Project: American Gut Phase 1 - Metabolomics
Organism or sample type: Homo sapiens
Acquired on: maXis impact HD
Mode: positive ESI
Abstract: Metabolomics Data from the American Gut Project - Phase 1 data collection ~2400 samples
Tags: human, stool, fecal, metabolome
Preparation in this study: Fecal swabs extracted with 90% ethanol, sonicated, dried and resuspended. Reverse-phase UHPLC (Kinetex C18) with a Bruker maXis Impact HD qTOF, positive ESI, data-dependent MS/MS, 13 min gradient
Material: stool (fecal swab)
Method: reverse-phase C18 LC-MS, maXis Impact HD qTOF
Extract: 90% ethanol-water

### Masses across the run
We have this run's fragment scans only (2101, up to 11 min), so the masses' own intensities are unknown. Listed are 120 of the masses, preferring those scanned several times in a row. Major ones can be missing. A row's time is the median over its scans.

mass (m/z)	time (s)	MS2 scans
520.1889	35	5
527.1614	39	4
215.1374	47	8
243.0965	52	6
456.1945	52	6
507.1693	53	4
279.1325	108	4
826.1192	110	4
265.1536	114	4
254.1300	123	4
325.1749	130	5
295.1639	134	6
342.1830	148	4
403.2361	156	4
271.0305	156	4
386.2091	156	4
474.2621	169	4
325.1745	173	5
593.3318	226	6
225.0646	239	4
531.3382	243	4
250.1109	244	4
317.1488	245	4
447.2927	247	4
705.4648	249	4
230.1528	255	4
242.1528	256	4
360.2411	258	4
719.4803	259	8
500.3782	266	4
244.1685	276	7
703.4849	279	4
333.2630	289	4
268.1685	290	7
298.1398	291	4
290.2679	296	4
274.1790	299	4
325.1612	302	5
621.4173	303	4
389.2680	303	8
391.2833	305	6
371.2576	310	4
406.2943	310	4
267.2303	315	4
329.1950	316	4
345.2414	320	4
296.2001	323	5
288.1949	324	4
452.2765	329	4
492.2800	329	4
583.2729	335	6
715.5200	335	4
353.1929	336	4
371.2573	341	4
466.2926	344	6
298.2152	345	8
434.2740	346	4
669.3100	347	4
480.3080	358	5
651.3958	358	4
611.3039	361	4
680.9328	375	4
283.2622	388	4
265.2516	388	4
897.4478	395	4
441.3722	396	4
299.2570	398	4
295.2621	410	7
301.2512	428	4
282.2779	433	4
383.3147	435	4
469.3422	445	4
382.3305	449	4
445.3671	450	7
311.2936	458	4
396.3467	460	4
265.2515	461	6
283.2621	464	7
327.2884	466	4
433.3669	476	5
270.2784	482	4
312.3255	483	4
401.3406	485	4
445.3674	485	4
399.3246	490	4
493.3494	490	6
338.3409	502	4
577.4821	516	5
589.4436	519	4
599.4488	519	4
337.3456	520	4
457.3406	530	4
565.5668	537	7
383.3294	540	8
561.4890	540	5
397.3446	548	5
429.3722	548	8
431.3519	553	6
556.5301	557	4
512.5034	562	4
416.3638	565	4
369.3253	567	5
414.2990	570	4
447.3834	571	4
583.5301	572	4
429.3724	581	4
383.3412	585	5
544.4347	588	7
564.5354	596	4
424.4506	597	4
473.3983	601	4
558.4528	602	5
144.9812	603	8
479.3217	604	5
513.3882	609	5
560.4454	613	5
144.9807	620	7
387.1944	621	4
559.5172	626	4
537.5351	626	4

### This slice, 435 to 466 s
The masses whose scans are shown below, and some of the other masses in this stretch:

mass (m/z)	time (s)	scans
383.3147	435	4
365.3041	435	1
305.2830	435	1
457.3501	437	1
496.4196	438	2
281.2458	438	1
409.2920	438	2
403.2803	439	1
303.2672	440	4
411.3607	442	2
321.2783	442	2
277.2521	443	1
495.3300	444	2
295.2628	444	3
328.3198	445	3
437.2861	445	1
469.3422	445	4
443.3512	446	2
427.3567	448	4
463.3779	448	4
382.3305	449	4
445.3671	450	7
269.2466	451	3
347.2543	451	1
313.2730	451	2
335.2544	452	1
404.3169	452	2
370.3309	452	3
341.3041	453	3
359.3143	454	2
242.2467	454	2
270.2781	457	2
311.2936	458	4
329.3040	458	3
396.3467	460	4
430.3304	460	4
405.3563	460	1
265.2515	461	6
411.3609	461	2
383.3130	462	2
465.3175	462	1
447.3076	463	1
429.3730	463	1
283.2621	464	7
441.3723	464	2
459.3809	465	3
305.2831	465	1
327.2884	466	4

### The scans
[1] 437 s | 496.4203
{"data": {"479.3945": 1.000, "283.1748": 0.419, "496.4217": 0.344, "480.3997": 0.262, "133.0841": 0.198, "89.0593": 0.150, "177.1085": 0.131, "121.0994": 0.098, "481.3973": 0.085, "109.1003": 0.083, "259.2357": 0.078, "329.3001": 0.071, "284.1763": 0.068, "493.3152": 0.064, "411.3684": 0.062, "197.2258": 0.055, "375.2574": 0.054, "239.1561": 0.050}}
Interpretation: Best ion formula, uncertain: C26H58NO7+. A better scan would help confirm this.

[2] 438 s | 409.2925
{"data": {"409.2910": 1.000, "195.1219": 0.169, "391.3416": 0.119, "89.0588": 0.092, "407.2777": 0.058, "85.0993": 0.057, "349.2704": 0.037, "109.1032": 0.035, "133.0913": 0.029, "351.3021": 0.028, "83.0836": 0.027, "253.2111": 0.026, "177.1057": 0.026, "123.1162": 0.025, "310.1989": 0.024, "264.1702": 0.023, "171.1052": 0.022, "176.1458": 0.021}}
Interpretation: Best ion formula, uncertain: C24H41O5+.

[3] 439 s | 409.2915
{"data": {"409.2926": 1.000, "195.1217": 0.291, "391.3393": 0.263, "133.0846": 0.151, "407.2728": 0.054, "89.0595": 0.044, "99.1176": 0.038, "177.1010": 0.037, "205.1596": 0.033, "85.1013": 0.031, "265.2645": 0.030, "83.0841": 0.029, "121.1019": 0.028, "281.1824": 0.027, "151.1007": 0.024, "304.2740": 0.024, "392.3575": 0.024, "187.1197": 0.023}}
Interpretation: By mass alone: 133.0846 C6H13O3+, 89.0595 C4H9O2+. Often a marker: 133.0846 (polyethylene glycol unit), 89.0595 (polyethylene glycol unit); isomers are possible. No confident formula. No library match.

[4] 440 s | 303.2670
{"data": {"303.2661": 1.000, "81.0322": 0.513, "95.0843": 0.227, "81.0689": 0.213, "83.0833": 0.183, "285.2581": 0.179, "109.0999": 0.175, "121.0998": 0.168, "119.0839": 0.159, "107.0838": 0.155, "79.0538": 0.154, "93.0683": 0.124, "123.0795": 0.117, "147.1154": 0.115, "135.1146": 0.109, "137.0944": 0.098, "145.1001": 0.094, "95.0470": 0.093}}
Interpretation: Ion formula C21H35O+; adduct and structure open.
Assigned peaks:
303.2661 precursor
147.1154 C11H15+
145.1001 C11H13+
137.0944 C9H13O+
123.0795 C8H11O+
121.0998 C9H13+
119.0839 C9H11+
109.0999 C8H13+
107.0838 C8H11+
95.0843 C7H11+
93.0683 C7H9+
81.0689 C6H9+
81.0322 C5H5O+
79.0538 C6H7+
Ranked candidates for C21H34O [M+H]+:
2-[(8Z,11Z)-heptadeca-8,11-dienyl]furan, CCCCCC=CCC=CCCCCCCCc1ccco1: 0.11
not listed: 0.89

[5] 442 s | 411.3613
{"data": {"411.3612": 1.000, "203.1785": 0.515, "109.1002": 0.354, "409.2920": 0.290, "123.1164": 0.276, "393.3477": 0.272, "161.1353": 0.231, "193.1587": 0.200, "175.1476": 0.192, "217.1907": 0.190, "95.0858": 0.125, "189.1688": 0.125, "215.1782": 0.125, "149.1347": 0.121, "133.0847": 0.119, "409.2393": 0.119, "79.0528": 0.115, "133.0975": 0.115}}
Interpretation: Best ion formula, uncertain: C29H47O+.

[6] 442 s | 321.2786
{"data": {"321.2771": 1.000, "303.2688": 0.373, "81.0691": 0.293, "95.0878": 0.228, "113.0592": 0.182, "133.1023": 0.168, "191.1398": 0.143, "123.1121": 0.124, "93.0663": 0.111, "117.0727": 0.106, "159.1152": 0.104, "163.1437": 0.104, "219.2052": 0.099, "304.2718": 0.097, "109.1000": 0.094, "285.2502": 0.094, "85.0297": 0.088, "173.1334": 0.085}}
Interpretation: By mass alone: 113.0592 C6H9O2+, 109.1000 C8H13+, 81.0691 C6H9+. No confident formula. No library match.

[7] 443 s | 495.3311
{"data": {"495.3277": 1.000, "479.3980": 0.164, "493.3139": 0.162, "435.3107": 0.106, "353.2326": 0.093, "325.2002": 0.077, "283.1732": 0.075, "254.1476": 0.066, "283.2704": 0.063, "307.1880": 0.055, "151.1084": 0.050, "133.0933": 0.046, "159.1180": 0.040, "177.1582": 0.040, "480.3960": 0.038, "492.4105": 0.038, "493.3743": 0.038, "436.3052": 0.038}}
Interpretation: No confident formula. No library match.

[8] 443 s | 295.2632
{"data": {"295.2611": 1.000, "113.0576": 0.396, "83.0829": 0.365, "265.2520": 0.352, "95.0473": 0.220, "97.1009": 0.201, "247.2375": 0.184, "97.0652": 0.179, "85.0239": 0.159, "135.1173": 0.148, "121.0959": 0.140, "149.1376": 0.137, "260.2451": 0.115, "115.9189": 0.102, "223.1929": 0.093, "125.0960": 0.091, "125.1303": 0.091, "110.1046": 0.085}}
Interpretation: Ion formula C19H35O2+; adduct and structure open. A better scan would help confirm this.

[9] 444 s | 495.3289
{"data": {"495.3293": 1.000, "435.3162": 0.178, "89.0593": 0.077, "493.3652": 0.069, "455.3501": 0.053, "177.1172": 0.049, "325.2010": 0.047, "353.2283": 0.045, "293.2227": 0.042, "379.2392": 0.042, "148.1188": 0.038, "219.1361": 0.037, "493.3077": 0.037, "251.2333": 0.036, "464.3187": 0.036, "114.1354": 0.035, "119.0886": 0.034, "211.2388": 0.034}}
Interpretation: Best ion formula, uncertain: C28H47O7+. A better scan would help confirm this.

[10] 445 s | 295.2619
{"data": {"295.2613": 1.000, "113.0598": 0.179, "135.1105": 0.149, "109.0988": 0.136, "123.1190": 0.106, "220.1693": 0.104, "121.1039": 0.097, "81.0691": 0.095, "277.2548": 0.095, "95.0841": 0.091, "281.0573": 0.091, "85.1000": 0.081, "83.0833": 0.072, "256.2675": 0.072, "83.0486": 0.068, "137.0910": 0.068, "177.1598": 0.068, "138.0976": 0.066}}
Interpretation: Ion formula C19H35O2+; adduct and structure open.

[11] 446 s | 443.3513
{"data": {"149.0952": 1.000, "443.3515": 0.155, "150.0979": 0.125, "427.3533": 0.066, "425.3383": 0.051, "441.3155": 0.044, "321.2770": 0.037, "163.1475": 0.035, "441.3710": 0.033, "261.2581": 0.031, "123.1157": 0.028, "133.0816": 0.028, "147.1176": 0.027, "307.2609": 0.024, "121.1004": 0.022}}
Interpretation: Best ion formula, uncertain: C29H47O3+.
Assigned peaks:
443.3515 precursor
425.3383 C29H45O2+
149.0952 C10H13O+
Ranked candidates:
13'-carboxy-alpha-tocopherol, Cc1c(C)c2c(c(C)c1O)CCC(C)(CCCC(C)CCCC(C)CCCC(C)C(=O)O)O2 as [M+H-H2O]+: 0.08
CCC(C)=CCCC(C)=CCCC(C)=CCC(C)(O)CCc1c(C)c(O)c(C)c(C)c1O as [M+H]+: 0.03
not listed: 0.89

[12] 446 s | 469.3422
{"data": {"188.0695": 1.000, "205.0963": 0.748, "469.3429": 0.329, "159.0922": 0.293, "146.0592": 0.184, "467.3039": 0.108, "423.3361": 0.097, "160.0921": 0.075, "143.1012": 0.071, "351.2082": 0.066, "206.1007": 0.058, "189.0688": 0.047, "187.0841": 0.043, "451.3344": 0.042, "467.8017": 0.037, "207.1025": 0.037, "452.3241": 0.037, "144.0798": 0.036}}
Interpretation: A weak lead: FA 18:1 amide of tryptophan, C29H44N2O3, [M+H]+. A better scan would help confirm this.
Assigned peaks:
469.3429 precursor
205.0963 C11H13N2O2+
189.0688 C15H9+
188.0695 C11H10NO2+
187.0841 C11H11N2O+
146.0592 C9H8NO+

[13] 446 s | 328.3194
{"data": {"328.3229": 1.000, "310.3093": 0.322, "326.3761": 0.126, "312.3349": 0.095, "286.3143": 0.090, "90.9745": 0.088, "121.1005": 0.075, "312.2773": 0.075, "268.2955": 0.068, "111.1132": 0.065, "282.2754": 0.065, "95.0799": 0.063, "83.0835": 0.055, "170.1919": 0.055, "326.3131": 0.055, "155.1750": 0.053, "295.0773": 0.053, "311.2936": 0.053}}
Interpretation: Precursor loses C2H6O to 282.2754. By mass alone: 121.1005 C9H13+. No confident formula. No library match.

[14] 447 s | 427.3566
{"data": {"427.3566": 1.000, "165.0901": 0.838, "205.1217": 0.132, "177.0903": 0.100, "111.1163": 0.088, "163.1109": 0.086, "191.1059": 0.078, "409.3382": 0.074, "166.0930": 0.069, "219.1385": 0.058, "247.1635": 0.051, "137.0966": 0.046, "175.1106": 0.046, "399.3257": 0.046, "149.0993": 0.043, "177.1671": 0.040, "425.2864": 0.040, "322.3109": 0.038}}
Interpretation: By mass alone: 165.0901 C10H13O2+, 163.1109 C11H15O+, 111.1163 C8H15+. Tentative formulas, best first: C29H47O2+, score 0.31. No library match.

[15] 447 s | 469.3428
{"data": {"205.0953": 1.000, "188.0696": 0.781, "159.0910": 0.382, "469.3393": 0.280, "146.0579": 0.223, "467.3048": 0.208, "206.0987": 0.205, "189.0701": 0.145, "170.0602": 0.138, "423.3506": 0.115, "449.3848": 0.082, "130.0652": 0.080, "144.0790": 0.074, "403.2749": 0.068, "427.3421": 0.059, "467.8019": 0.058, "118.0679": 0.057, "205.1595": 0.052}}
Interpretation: A weak lead: FA 18:1 amide of tryptophan, C29H44N2O3, [M+H]+.
Assigned peaks:
469.3393 precursor
205.0953 C11H13N2O2+
188.0696 C11H10NO2+
159.0910 C10H11N2+
146.0579 C9H8NO+
144.0790 C10H10N+

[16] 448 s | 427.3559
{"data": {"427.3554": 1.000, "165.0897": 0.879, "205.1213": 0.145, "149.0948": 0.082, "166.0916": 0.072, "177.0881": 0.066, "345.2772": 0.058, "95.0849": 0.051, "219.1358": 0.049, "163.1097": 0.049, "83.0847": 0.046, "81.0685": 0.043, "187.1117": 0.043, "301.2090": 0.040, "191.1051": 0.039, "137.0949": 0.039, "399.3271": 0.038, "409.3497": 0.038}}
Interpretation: Ion formula C29H47O2+; adduct and structure open.
Assigned peaks:
427.3554 precursor
345.2772 C23H37O2+
219.1358 C14H19O2+
205.1213 C13H17O2+
191.1051 C12H15O2+
165.0897 C10H13O2+
163.1097 C11H15O+
149.0948 C10H13O+
137.0949 C9H13O+
95.0849 C7H11+
83.0847 C6H11+
81.0685 C6H9+
Ranked candidates for C29H46O2 [M+H]+:
CC(C)=CCCC(C)=CCCC(C)CCCC1(C)CCc2c(C)c(O)c(C)c(C)c2O1: 0.34
not listed: 0.66

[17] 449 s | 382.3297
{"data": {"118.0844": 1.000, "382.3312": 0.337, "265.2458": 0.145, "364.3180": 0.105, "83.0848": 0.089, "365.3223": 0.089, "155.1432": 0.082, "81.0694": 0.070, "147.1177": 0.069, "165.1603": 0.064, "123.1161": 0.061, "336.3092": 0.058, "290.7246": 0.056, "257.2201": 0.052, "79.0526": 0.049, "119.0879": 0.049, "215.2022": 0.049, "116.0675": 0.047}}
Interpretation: Likely formula C23H43NO3 ([M+H]+, ion C23H44NO3+).
Assigned peaks:
382.3312 precursor
364.3180 C23H42NO2+
123.1161 C9H15+
118.0844 C5H12NO2+
83.0848 C6H11+
81.0694 C6H9+
79.0526 C6H7+

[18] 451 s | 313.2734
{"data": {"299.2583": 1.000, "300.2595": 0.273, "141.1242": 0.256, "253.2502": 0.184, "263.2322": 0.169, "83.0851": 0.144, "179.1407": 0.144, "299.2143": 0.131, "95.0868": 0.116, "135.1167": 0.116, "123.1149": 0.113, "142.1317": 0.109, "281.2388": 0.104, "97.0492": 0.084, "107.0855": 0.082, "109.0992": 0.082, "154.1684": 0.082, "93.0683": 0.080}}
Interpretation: Best ion formula, uncertain: C19H37O3+. A better scan would help confirm this.

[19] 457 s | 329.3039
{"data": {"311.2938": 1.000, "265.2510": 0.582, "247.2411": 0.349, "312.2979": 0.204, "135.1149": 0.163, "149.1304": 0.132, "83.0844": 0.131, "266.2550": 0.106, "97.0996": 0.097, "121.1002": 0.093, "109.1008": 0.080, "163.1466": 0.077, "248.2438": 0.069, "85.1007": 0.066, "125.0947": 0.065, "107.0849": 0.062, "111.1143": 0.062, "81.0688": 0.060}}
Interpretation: Likely formula C20H40O3 ([M+H]+, ion C20H41O3+).

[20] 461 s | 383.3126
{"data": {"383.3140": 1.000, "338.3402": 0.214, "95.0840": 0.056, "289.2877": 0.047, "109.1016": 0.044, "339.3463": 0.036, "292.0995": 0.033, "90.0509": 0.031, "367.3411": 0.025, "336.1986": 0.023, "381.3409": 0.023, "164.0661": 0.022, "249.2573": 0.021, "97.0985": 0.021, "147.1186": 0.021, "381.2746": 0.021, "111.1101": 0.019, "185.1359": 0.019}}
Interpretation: No confident formula. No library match.

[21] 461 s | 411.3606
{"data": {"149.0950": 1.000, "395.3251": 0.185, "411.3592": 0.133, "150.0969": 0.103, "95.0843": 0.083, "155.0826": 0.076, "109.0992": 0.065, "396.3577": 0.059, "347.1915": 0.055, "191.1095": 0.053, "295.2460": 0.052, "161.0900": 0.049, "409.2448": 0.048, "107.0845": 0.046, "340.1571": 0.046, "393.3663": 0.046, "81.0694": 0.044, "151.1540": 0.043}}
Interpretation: Best ion formula, uncertain: C29H47O+. This ion alone may not settle the call.
Assigned peaks:
411.3592 precursor
149.0950 C10H13O+
107.0845 C8H11+
95.0843 C7H11+
81.0694 C6H9+

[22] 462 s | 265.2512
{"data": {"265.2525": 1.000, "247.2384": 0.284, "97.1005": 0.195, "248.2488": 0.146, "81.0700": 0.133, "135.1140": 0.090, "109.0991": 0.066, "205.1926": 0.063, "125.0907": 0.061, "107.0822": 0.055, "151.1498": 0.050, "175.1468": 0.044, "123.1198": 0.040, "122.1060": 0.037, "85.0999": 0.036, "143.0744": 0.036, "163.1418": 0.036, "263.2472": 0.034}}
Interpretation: By mass alone: 97.1005 C7H13+, 85.0999 C6H13+. No confident formula. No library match.

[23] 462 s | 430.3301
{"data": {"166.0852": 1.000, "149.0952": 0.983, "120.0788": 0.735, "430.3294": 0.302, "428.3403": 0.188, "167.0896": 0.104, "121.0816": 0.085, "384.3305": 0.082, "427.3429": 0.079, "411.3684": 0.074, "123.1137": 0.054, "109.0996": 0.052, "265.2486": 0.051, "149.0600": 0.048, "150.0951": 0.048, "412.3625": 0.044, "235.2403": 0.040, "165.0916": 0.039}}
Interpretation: Ion formula C27H44NO3+; adduct and structure open. A better scan would help confirm this.
Assigned peaks:
430.3294 precursor
166.0852 C9H12NO2+
149.0952 C10H13O+
120.0788 C8H10N+
109.0996 C8H13+

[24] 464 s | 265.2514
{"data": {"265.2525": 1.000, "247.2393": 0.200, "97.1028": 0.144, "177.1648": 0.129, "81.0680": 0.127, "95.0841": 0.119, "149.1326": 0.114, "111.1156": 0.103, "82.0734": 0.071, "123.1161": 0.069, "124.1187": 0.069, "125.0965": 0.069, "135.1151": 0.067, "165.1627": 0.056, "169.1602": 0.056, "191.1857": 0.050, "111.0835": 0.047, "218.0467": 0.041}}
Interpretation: Precursor loses H2O to 247.2393. By mass alone: 165.1627 C12H21+, 135.1151 C10H15+, 123.1161 C9H15+, 111.1156 C8H15+, 95.0841 C7H11+. No confident formula. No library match.

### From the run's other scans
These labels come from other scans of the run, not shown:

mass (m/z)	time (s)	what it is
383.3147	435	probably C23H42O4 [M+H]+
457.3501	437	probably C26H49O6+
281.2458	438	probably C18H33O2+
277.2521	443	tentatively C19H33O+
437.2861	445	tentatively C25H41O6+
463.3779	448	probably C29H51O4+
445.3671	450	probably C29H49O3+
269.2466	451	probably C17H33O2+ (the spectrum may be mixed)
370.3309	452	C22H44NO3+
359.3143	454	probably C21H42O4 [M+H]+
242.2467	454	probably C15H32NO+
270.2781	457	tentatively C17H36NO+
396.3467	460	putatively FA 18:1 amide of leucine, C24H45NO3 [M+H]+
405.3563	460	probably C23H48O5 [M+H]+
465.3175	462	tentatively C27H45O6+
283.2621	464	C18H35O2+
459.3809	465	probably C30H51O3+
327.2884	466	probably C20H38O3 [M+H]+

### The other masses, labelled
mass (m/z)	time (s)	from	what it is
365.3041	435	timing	probably [M+H-H2O]+ of the molecule that gives 383.3147 (C23H42O4)
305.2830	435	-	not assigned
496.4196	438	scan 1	tentatively C26H58NO7+
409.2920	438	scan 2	tentatively C24H41O5+
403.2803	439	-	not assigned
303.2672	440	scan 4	C21H35O+
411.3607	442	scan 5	tentatively C29H47O+
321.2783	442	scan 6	not assigned
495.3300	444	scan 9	tentatively C28H47O7+
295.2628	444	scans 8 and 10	probably C19H35O2+
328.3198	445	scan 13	not assigned
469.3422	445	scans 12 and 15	tentatively FA 18:1 amide of tryptophan, C29H44N2O3 [M+H]+
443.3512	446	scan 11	tentatively C29H47O3+
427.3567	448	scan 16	C29H47O2+
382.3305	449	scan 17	probably C23H43NO3 [M+H]+
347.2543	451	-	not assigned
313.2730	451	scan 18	tentatively C19H37O3+
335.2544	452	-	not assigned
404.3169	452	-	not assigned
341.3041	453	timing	probably [M+H-H2O]+ of the molecule that gives 359.3143 (C21H42O4)
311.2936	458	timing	probably [M+H-H2O]+ of the molecule that gives 329.3040 (C20H40O3)
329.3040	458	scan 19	probably C20H40O3 [M+H]+
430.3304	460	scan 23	probably C27H44NO3+
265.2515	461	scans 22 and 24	not assigned
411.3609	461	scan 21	tentatively C29H47O+
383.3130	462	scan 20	not assigned
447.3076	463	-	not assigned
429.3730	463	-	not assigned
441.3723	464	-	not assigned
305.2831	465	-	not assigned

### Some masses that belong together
- At 435 s, 2 masses probably come from one molecule, C23H42O4: 383.3147 [M+H]+ and 365.3041 [M+H-H2O]+.
- At 454 s, 2 masses probably come from one molecule, C21H42O4: 359.3143 [M+H]+ and 341.3041 [M+H-H2O]+.
- At 458 s, 2 masses probably come from one molecule, C20H40O3: 329.3040 [M+H]+ and 311.2936 [M+H-H2O]+.